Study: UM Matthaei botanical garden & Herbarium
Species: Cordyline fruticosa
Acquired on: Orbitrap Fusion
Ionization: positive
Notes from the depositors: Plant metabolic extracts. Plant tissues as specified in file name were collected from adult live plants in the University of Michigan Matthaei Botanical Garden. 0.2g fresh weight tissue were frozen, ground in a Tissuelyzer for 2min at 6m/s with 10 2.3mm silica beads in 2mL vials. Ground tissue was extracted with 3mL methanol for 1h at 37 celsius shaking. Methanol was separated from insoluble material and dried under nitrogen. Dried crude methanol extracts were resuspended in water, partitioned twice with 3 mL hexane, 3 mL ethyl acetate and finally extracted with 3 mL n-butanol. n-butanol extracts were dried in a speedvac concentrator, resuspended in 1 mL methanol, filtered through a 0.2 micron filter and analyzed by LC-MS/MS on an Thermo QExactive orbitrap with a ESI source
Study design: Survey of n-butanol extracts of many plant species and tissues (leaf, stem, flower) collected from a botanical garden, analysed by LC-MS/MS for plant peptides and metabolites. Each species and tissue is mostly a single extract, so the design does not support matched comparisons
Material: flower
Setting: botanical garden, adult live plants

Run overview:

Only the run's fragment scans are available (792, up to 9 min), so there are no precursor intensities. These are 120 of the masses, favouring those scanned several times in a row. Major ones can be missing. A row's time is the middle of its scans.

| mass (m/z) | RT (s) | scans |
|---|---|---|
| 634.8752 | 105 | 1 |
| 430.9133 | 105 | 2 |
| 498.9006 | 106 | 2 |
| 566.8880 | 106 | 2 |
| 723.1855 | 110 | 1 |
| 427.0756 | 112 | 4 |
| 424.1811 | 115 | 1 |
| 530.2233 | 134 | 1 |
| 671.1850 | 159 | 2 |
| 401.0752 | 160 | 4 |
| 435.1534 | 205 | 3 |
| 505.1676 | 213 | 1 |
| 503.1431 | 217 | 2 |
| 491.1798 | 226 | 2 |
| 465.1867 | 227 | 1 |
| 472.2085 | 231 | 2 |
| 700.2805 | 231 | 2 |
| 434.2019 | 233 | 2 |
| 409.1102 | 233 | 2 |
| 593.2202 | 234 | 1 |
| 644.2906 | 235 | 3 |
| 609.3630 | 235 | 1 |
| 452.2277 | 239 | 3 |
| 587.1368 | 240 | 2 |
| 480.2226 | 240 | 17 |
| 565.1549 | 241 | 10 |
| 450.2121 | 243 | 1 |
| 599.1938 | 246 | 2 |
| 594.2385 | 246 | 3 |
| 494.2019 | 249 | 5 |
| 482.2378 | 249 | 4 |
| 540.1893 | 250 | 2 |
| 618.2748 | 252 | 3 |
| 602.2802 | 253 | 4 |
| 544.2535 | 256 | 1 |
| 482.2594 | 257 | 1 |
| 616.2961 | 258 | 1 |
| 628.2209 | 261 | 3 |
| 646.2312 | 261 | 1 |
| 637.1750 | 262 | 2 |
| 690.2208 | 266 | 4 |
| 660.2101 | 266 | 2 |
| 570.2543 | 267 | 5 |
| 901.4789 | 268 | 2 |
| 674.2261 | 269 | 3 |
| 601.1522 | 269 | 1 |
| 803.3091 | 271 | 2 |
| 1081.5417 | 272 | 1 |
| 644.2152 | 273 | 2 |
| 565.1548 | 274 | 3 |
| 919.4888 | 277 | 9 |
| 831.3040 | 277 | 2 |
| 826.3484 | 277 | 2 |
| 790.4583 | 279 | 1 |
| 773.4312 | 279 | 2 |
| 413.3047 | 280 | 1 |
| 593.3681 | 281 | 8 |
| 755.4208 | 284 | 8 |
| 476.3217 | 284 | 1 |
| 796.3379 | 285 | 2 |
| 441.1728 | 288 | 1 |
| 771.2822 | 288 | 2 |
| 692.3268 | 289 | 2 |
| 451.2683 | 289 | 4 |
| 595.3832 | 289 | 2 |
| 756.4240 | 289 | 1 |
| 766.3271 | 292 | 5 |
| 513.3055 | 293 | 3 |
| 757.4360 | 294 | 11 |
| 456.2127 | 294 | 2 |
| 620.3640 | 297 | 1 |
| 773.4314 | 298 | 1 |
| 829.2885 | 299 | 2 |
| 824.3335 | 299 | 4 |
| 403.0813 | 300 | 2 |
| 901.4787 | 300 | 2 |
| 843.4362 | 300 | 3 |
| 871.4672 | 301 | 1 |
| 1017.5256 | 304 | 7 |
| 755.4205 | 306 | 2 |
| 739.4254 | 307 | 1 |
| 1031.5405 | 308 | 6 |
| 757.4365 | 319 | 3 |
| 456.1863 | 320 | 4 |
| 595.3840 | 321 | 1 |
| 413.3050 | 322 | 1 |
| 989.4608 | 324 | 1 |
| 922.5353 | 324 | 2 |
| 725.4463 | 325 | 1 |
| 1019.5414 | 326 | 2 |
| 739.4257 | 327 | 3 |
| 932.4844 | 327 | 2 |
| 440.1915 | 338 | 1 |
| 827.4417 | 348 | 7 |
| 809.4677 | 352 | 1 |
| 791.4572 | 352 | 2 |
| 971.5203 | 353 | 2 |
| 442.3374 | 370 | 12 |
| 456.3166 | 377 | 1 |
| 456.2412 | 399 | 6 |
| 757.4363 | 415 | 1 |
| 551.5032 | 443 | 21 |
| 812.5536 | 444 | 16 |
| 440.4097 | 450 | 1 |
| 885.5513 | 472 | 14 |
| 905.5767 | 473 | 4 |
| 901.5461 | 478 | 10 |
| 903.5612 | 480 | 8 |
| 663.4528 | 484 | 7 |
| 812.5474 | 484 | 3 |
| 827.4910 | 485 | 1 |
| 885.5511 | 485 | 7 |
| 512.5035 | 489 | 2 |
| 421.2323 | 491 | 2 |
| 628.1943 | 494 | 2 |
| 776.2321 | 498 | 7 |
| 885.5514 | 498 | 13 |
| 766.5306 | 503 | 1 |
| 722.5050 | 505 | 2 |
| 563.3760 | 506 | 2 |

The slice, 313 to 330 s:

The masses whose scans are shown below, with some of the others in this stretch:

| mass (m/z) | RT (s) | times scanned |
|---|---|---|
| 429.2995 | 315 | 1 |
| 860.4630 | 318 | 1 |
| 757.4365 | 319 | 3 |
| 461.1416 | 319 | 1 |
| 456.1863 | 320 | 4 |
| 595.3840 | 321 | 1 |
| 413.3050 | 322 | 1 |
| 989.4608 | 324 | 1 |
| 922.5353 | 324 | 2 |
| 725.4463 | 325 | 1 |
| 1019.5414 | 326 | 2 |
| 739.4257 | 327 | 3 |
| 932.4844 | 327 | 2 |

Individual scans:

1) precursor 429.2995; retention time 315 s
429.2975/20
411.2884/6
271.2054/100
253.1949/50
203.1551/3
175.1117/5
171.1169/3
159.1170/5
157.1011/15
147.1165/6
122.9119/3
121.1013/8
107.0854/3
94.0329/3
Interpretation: Ion formula C27H41O4+; adduct and structure open. Confidence 1.00. Class: Steroids and steroid derivatives.
Assigned peaks:
m/z 121.1013 C9H13+
m/z 147.1165 C11H15+
m/z 157.1011 C12H13+
m/z 159.1170 C12H15+
m/z 175.1117 C12H15O+
m/z 253.1949 C19H25+
m/z 271.2054 C19H27O+
m/z 411.2884 C27H39O3+ loss of H2O
m/z 429.2975 C27H41O4+ precursor

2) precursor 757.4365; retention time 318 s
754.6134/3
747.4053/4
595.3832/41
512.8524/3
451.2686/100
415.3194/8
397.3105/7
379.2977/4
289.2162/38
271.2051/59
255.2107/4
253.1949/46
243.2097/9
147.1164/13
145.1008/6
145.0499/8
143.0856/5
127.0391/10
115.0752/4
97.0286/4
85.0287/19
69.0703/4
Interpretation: Ion C39H65O14+, likely [M+H]+ of C39H64O14; structure open. Confidence 0.94. Class: Steroids and steroid derivatives.
Assigned peaks:
m/z 69.0703 C5H9+
m/z 85.0287 C4H5O2+
m/z 115.0752 C6H11O2+
m/z 127.0391 C6H7O3+
m/z 143.0856 C11H11+
m/z 145.0499 C6H9O4+
m/z 145.1008 C11H13+
m/z 147.1164 C11H15+
m/z 243.2097 C18H27+
m/z 253.1949 C19H25+
m/z 271.2051 C19H27O+
m/z 289.2162 C19H29O2+
m/z 397.3105 C27H41O2+
m/z 415.3194 C27H43O3+
m/z 451.2686 C25H39O7+
m/z 595.3832 C33H55O9+

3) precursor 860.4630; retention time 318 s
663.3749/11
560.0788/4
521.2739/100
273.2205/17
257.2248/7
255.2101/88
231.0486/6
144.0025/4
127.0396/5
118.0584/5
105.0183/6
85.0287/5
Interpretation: Ion C42H70NO17+, likely [M+NH4]+ of C42H66O17; structure open. Confidence 0.96.
Assigned peaks:
m/z 85.0287 C4H5O2+
m/z 105.0183 C3H5O4+
m/z 127.0396 C6H7O3+
m/z 231.0486 C9H11O7+
m/z 255.2101 C19H27+
m/z 257.2248 C19H29+
m/z 273.2205 C19H29O+
m/z 521.2739 C28H41O9+
m/z 663.3749 C36H55O11+

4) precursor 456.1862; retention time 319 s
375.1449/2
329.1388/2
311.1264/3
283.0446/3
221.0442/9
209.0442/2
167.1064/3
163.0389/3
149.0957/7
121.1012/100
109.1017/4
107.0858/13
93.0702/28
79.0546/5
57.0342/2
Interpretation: Best ion formula, uncertain: C21H30NO10+. Another ion of the same compound would help confirm this. Confidence 0.85.
Assigned peaks:
m/z 79.0546 C6H7+
m/z 93.0702 C7H9+
m/z 107.0858 C8H11+
m/z 109.1017 C8H13+
m/z 121.1012 C9H13+
m/z 149.0957 C10H13O+
m/z 221.0442 C11H9O5+

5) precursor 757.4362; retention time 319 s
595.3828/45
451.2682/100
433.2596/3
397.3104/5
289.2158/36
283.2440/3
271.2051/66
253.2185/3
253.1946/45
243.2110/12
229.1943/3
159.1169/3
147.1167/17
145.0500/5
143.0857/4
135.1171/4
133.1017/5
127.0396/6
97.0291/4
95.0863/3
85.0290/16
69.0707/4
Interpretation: Ion C39H65O14+, likely [M+H]+ of C39H64O14; structure open. Confidence 0.94. Class: Steroids and steroid derivatives.
Assigned peaks:
m/z 85.0290 C4H5O2+
m/z 127.0396 C6H7O3+
m/z 133.1017 C10H13+
m/z 145.0500 C6H9O4+
m/z 147.1167 C11H15+
m/z 243.2110 C18H27+
m/z 253.1946 C19H25+
m/z 271.2051 C19H27O+
m/z 289.2158 C19H29O2+
m/z 397.3104 C27H41O2+
m/z 451.2682 C25H39O7+
m/z 595.3828 C33H55O9+

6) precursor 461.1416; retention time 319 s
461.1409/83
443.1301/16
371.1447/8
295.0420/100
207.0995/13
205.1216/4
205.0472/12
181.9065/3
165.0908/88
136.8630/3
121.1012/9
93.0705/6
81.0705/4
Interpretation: Formula candidates: C21H26NaO10+ 0.66. If right, neutral C21H26O10, [M+Na]+. Assuming C21H26NaO10+: peaks explained: 443.1301 C21H24NaO9+, 371.1447 C19H24NaO6+, 295.0420 C11H12NaO8+, 207.0995 C10H16NaO3+, 205.0472 C9H10NaO4+, 165.0908 C10H13O2+, 121.1012 C9H13+, 93.0705 C7H9+. Losses from the precursor: H2O to 443.1301.

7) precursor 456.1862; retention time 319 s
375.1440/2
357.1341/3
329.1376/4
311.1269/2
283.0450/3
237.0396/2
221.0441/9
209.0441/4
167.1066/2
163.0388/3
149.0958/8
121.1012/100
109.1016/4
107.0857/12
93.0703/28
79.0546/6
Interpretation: Best ion formula, uncertain: C21H30NO10+. Another ion of the same compound would help confirm this. Confidence 0.69.
Assigned peaks:
m/z 79.0546 C6H7+
m/z 93.0703 C7H9+
m/z 107.0857 C8H11+
m/z 109.1016 C8H13+
m/z 121.1012 C9H13+
m/z 149.0958 C10H13O+
m/z 221.0441 C11H9O5+

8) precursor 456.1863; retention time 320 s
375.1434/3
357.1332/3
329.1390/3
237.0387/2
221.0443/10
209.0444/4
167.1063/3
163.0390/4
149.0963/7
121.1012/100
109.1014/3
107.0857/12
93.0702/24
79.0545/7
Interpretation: Ion C21H30NO10+, likely [M+NH4]+ of C21H26O10; structure open. A better scan would help confirm this. Confidence 0.89.
Assigned peaks:
m/z 79.0545 C6H7+
m/z 93.0702 C7H9+
m/z 107.0857 C8H11+
m/z 121.1012 C9H13+
m/z 149.0963 C10H13O+
m/z 163.0390 C9H7O3+
m/z 209.0444 C10H9O5+
m/z 221.0443 C11H9O5+

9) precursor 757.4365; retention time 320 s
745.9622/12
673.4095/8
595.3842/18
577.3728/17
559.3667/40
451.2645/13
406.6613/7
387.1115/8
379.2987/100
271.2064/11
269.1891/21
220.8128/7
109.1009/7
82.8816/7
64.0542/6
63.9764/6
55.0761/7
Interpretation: Best ion formula, uncertain: C39H65O14+. Confidence 0.71. Class: Steroids and steroid derivatives.
Chance of each structure:
Heloside A, CC(CCC(O)C(C)C1C(O)CC2C3CC=C4CC(OC5OC(CO)C(O)C(O)C5O)CCC4(C)C3C(O)CC21C)COC1OC(CO)C(O)C(O)C1O as [M+H-H2O]+, p=0.14
CC(C)CCC(O)C(C)C1C(OC2OC(CO)C(O)C(O)C2O)CC2C3CC=C4CC(OC5OC(CO)C(O)C(O)C5O)CCC4(C)C3CC(=O)C21C as [M+H]+, p=0.06
CC(C)=CCC(O)C(C)C1C(OC2OC(CO)C(O)C(O)C2O)CC2C3CC=C4CC(O)CC(OC5OC(CO)C(O)C(O)C5O)C4(C)C3CCC21C as [M+H]+, p=0.06
something else, p=0.74
Assigned peaks:
m/z 109.1009 C8H13+
m/z 269.1891 C19H25O+
m/z 271.2064 C19H27O+
m/z 379.2987 C27H39O+
m/z 387.1115 C13H23O13+
m/z 559.3667 C26H55O12+
m/z 577.3728 C33H53O8+
m/z 595.3842 C33H55O9+

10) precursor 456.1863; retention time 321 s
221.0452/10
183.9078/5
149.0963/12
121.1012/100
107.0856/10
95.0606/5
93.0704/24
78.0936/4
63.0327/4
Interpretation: Ion C21H30NO10+, likely [M+NH4]+ of C21H26O10; structure open. A better scan would help confirm this. Confidence 0.92.
Assigned peaks:
m/z 93.0704 C7H9+
m/z 107.0856 C8H11+
m/z 121.1012 C9H13+
m/z 149.0963 C10H13O+
m/z 221.0452 C11H9O5+

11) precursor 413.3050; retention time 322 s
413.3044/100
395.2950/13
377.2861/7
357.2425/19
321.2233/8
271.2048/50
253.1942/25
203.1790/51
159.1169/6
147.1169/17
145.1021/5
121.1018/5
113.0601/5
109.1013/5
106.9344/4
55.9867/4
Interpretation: Ion formula C27H41O3+; adduct and structure open. Confidence 1.00.
Assigned peaks:
m/z 109.1013 C8H13+
m/z 113.0601 C6H9O2+
m/z 121.1018 C9H13+
m/z 147.1169 C11H15+
m/z 159.1169 C12H15+
m/z 203.1790 C15H23+
m/z 253.1942 C19H25+
m/z 271.2048 C19H27O+
m/z 357.2425 C23H33O3+ loss of C4H8
m/z 395.2950 C27H39O2+ loss of H2O
m/z 413.3044 C27H41O3+ precursor

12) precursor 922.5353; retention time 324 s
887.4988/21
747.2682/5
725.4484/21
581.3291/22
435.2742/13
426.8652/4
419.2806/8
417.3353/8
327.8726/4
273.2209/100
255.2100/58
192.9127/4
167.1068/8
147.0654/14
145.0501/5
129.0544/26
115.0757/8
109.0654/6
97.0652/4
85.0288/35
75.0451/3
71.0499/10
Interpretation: Tentatively CC(CCC1(O)OC2CC3C4CCC5CC(OC6OC(CO)C(O)C(OC7OC(C)C(O)C(O)C7O)C6O)CCC5(C)C4CCC3(C)C2C1C)COC1OC(CO)C(O)C(O)C1O or a related isomer (C45H76O18, [M+NH4]+). Confidence 0.52. Class: Steroids and steroid derivatives.
Assigned peaks:
m/z 71.0499 C4H7O+
m/z 85.0288 C4H5O2+
m/z 109.0654 C7H9O+
m/z 115.0757 C6H11O2+
m/z 129.0544 C6H9O3+
m/z 145.0501 C6H9O4+
m/z 147.0654 C6H11O4+
m/z 167.1068 C10H15O2+
m/z 255.2100 C19H27+
m/z 273.2209 C19H29O+
m/z 417.3353 C27H45O3+
m/z 419.2806 C25H39O5+
m/z 435.2742 C25H39O6+
m/z 581.3291 C31H49O10+
m/z 725.4484 C39H65O12+
m/z 887.4988 C45H75O17+ loss of H2O + NH3

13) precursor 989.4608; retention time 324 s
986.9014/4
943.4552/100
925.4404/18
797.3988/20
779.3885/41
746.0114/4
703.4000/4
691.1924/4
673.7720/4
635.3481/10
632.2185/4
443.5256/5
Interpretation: Losses from the precursor: CH2O2 to 943.4552, CH2O2 + H2O to 925.4404.

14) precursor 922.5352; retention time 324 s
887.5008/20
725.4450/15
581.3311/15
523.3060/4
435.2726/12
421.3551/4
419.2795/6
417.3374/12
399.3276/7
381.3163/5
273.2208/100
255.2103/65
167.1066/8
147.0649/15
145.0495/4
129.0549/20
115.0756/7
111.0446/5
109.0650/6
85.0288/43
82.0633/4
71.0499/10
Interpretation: Tentatively CC(CCC1(O)OC2CC3C4CCC5CC(OC6OC(CO)C(O)C(OC7OC(C)C(O)C(O)C7O)C6O)CCC5(C)C4CCC3(C)C2C1C)COC1OC(CO)C(O)C(O)C1O or a related isomer (C45H76O18, [M+NH4]+). Confidence 0.52. Class: Steroids and steroid derivatives.
Assigned peaks:
m/z 71.0499 C4H7O+
m/z 85.0288 C4H5O2+
m/z 109.0650 C7H9O+
m/z 111.0446 C6H7O2+
m/z 115.0756 C6H11O2+
m/z 129.0549 C6H9O3+
m/z 145.0495 C6H9O4+
m/z 147.0649 C6H11O4+
m/z 167.1066 C10H15O2+
m/z 255.2103 C19H27+
m/z 273.2208 C19H29O+
m/z 381.3163 C27H41O+
m/z 417.3374 C27H45O3+
m/z 419.2795 C25H39O5+
m/z 435.2726 C25H39O6+
m/z 581.3311 C31H49O10+
m/z 725.4450 C39H65O12+
m/z 887.5008 C45H75O17+ loss of H2O + NH3

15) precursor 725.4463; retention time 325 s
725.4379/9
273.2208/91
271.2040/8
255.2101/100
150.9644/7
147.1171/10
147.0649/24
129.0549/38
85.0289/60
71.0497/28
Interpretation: Tentatively CC1CCC2(OC1)OC1CC3C4CCC5CC(OC6OC(CO)C(OC7OC(C)C(O)C(O)C7O)C(O)C6O)CCC5(C)C4CCC3(C)C1C2C or a related isomer (C39H64O12, [M+H]+). Confidence 0.52. Class: Steroids and steroid derivatives.
Assigned peaks:
m/z 71.0497 C4H7O+
m/z 85.0289 C4H5O2+
m/z 129.0549 C6H9O3+
m/z 147.0649 C6H11O4+
m/z 147.1171 C11H15+
m/z 255.2101 C19H27+
m/z 271.2040 C19H27O+
m/z 273.2208 C19H29O+
m/z 725.4379 C39H65O12+ precursor

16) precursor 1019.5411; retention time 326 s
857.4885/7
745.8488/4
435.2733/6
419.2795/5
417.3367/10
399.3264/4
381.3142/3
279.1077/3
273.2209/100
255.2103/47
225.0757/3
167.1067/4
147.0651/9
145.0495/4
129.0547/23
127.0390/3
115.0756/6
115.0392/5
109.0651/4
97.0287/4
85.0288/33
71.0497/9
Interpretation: Ion formula C50H83O21+; adduct and structure open. Confidence 0.97. Class: Steroids and steroid derivatives.
Assigned peaks:
m/z 71.0497 C4H7O+
m/z 85.0288 C4H5O2+
m/z 115.0392 C5H7O3+
m/z 115.0756 C6H11O2+
m/z 129.0547 C6H9O3+
m/z 147.0651 C6H11O4+
m/z 255.2103 C19H27+
m/z 273.2209 C19H29O+
m/z 399.3264 C27H43O2+
m/z 417.3367 C27H45O3+
m/z 419.2795 C25H39O5+
m/z 435.2733 C25H39O6+
m/z 857.4885 C44H73O16+

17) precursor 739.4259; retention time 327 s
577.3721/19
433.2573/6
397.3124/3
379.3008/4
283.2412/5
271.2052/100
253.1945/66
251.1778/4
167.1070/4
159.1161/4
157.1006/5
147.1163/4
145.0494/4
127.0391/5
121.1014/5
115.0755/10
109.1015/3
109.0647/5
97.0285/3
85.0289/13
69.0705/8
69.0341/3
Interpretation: Ion C39H63O13+, likely [M+H]+ of C39H62O13; structure open. Confidence 0.78. Class: Steroids and steroid derivatives.
Chance of each structure:
Funkioside C, CC1CCC2(OC1)OC1CC3C4CC=C5CC(OC6OC(CO)C(OC7OC(CO)C(O)C(O)C7O)C(O)C6O)CCC5(C)C4CCC3(C)C1C2C as [M+H]+, p=0.09
CC(CCC1(O)OC2CC3C4CC=C5CC(OC6OC(CO)C(O)C(O)C6O)CCC5(C)C4CCC3(C)C2C1C)COC1OC(CO)C(O)C(O)C1O as [M+H-H2O]+, p=0.08
Melongoside F, CC1CCC2(OC1)OC1CC3C4CC=C5CC(OC6OC(CO)C(O)C(O)C6OC6OC(CO)C(O)C(O)C6O)CCC5(C)C4CCC3(C)C1C2C as [M+H]+, p=0.05
something else, p=0.78
Assigned peaks:
m/z 69.0705 C5H9+
m/z 85.0289 C4H5O2+
m/z 109.0647 C7H9O+
m/z 115.0755 C6H11O2+
m/z 121.1014 C9H13+
m/z 127.0391 C6H7O3+
m/z 157.1006 C12H13+
m/z 167.1070 C10H15O2+
m/z 253.1945 C19H25+
m/z 271.2052 C19H27O+
m/z 283.2412 C21H31+
m/z 433.2573 C25H37O6+
m/z 577.3721 C33H53O8+

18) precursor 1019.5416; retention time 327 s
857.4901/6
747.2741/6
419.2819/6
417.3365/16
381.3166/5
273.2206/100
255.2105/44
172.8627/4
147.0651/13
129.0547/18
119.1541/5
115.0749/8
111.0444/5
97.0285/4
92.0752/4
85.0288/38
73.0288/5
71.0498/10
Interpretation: Ion formula C50H83O21+; adduct and structure open. Confidence 0.97. Class: Steroids and steroid derivatives.
Assigned peaks:
m/z 71.0498 C4H7O+
m/z 73.0288 C3H5O2+
m/z 85.0288 C4H5O2+
m/z 97.0285 C5H5O2+
m/z 111.0444 C6H7O2+
m/z 115.0749 C6H11O2+
m/z 129.0547 C6H9O3+
m/z 147.0651 C6H11O4+
m/z 255.2105 C19H27+
m/z 273.2206 C19H29O+
m/z 381.3166 C27H41O+
m/z 417.3365 C27H45O3+
m/z 857.4901 C44H73O16+

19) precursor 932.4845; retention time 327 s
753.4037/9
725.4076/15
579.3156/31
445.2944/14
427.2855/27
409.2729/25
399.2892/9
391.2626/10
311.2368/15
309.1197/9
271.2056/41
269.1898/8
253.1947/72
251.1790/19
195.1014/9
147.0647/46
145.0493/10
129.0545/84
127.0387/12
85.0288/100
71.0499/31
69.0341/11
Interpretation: Ion C45H74NO19+, likely [M+NH4]+ of C45H70O19; structure open. Confidence 0.98. Class: Steroids and steroid derivatives.
Assigned peaks:
m/z 69.0341 C4H5O+
m/z 71.0499 C4H7O+
m/z 85.0288 C4H5O2+
m/z 127.0387 C6H7O3+
m/z 129.0545 C6H9O3+
m/z 145.0493 C6H9O4+
m/z 147.0647 C6H11O4+
m/z 195.1014 C11H15O3+
m/z 251.1790 C19H23+
m/z 253.1947 C19H25+
m/z 269.1898 C19H25O+
m/z 271.2056 C19H27O+
m/z 311.2368 C22H31O+
m/z 391.2626 C27H35O2+
m/z 399.2892 C26H39O3+
m/z 409.2729 C27H37O3+
m/z 427.2855 C27H39O4+
m/z 445.2944 C27H41O5+
m/z 579.3156 C31H47O10+
m/z 725.4076 C38H61O13+
m/z 753.4037 C39H61O14+

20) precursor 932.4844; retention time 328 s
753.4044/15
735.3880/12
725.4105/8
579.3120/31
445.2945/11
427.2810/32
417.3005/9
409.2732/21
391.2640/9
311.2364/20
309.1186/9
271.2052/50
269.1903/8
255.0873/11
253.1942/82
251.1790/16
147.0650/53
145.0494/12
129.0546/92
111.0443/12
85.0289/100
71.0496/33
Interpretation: Ion formula C45H74NO19+; adduct and structure open. Confidence 0.99. Class: Steroids and steroid derivatives.
Assigned peaks:
m/z 71.0496 C4H7O+
m/z 85.0289 C4H5O2+
m/z 111.0443 C6H7O2+
m/z 129.0546 C6H9O3+
m/z 145.0494 C6H9O4+
m/z 147.0650 C6H11O4+
m/z 251.1790 C19H23+
m/z 253.1942 C19H25+
m/z 255.0873 C12H15O6+
m/z 269.1903 C19H25O+
m/z 271.2052 C19H27O+
m/z 309.1186 C12H21O9+
m/z 311.2364 C22H31O+
m/z 391.2640 C27H35O2+
m/z 409.2732 C27H37O3+
m/z 417.3005 C26H41O4+
m/z 445.2945 C27H41O5+
m/z 725.4105 C38H61O13+
m/z 753.4044 C39H61O14+

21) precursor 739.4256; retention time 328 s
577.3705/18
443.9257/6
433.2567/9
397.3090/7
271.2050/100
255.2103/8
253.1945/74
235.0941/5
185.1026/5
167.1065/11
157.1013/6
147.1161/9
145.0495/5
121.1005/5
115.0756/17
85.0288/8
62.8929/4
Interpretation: Ion C39H63O13+, likely [M+H]+ of C39H62O13; structure open. Confidence 0.76.
Chance of each structure:
Funkioside C, CC1CCC2(OC1)OC1CC3C4CC=C5CC(OC6OC(CO)C(OC7OC(CO)C(O)C(O)C7O)C(O)C6O)CCC5(C)C4CCC3(C)C1C2C as [M+H]+, p=0.09
CC(CCC1(O)OC2CC3C4CC=C5CC(OC6OC(CO)C(O)C(O)C6O)CCC5(C)C4CCC3(C)C2C1C)COC1OC(CO)C(O)C(O)C1O as [M+H-H2O]+, p=0.08
Melongoside F, CC1CCC2(OC1)OC1CC3C4CC=C5CC(OC6OC(CO)C(O)C(O)C6OC6OC(CO)C(O)C(O)C6O)CCC5(C)C4CCC3(C)C1C2C as [M+H]+, p=0.05
something else, p=0.78
Assigned peaks:
m/z 85.0288 C4H5O2+
m/z 115.0756 C6H11O2+
m/z 121.1005 C9H13+
m/z 145.0495 C6H9O4+
m/z 147.1161 C11H15+
m/z 157.1013 C12H13+
m/z 167.1065 C10H15O2+
m/z 253.1945 C19H25+
m/z 255.2103 C19H27+
m/z 271.2050 C19H27O+
m/z 397.3090 C27H41O2+
m/z 433.2567 C25H37O6+
m/z 577.3705 C33H53O8+

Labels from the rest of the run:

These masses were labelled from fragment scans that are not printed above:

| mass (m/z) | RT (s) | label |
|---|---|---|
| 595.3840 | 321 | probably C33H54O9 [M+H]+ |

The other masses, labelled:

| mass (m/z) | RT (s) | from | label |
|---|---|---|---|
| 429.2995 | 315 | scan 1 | C27H41O4+ |
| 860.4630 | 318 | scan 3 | probably C42H66O17 [M+NH4]+ |
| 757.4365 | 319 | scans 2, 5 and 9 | probably C39H64O14 [M+H]+ |
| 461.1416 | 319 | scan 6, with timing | probably [M+Na]+ of the molecule that gives 456.1863 (C21H26O10) |
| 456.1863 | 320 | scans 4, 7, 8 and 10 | probably C21H26O10 [M+NH4]+ |
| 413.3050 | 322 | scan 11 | C27H41O3+ |
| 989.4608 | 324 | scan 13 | unlabelled |
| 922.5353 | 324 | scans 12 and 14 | tentatively CC(CCC1(O)OC2CC3C4CCC5CC(OC6OC(CO)C(O)C(OC7OC(C)C(O)C(O)C7O)C6O)CCC5(C)C4CCC3(C)C2C1C)COC1OC(CO)C(O)C(O)C1O or an isomer, C45H76O18 [M+NH4]+ |
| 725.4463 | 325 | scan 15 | tentatively CC1CCC2(OC1)OC1CC3C4CCC5CC(OC6OC(CO)C(OC7OC(C)C(O)C(O)C7O)C(O)C6O)CCC5(C)C4CCC3(C)C1C2C or an isomer, C39H64O12 [M+H]+ |
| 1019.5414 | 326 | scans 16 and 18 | C50H83O21+ |
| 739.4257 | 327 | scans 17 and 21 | probably C39H62O13 [M+H]+ |
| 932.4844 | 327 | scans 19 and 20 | probably C45H70O19 [M+NH4]+ |

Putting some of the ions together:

- At 320 s, 2 masses probably come from one molecule, C21H26O10: 456.1863 [M+NH4]+ and 461.1416 [M+Na]+.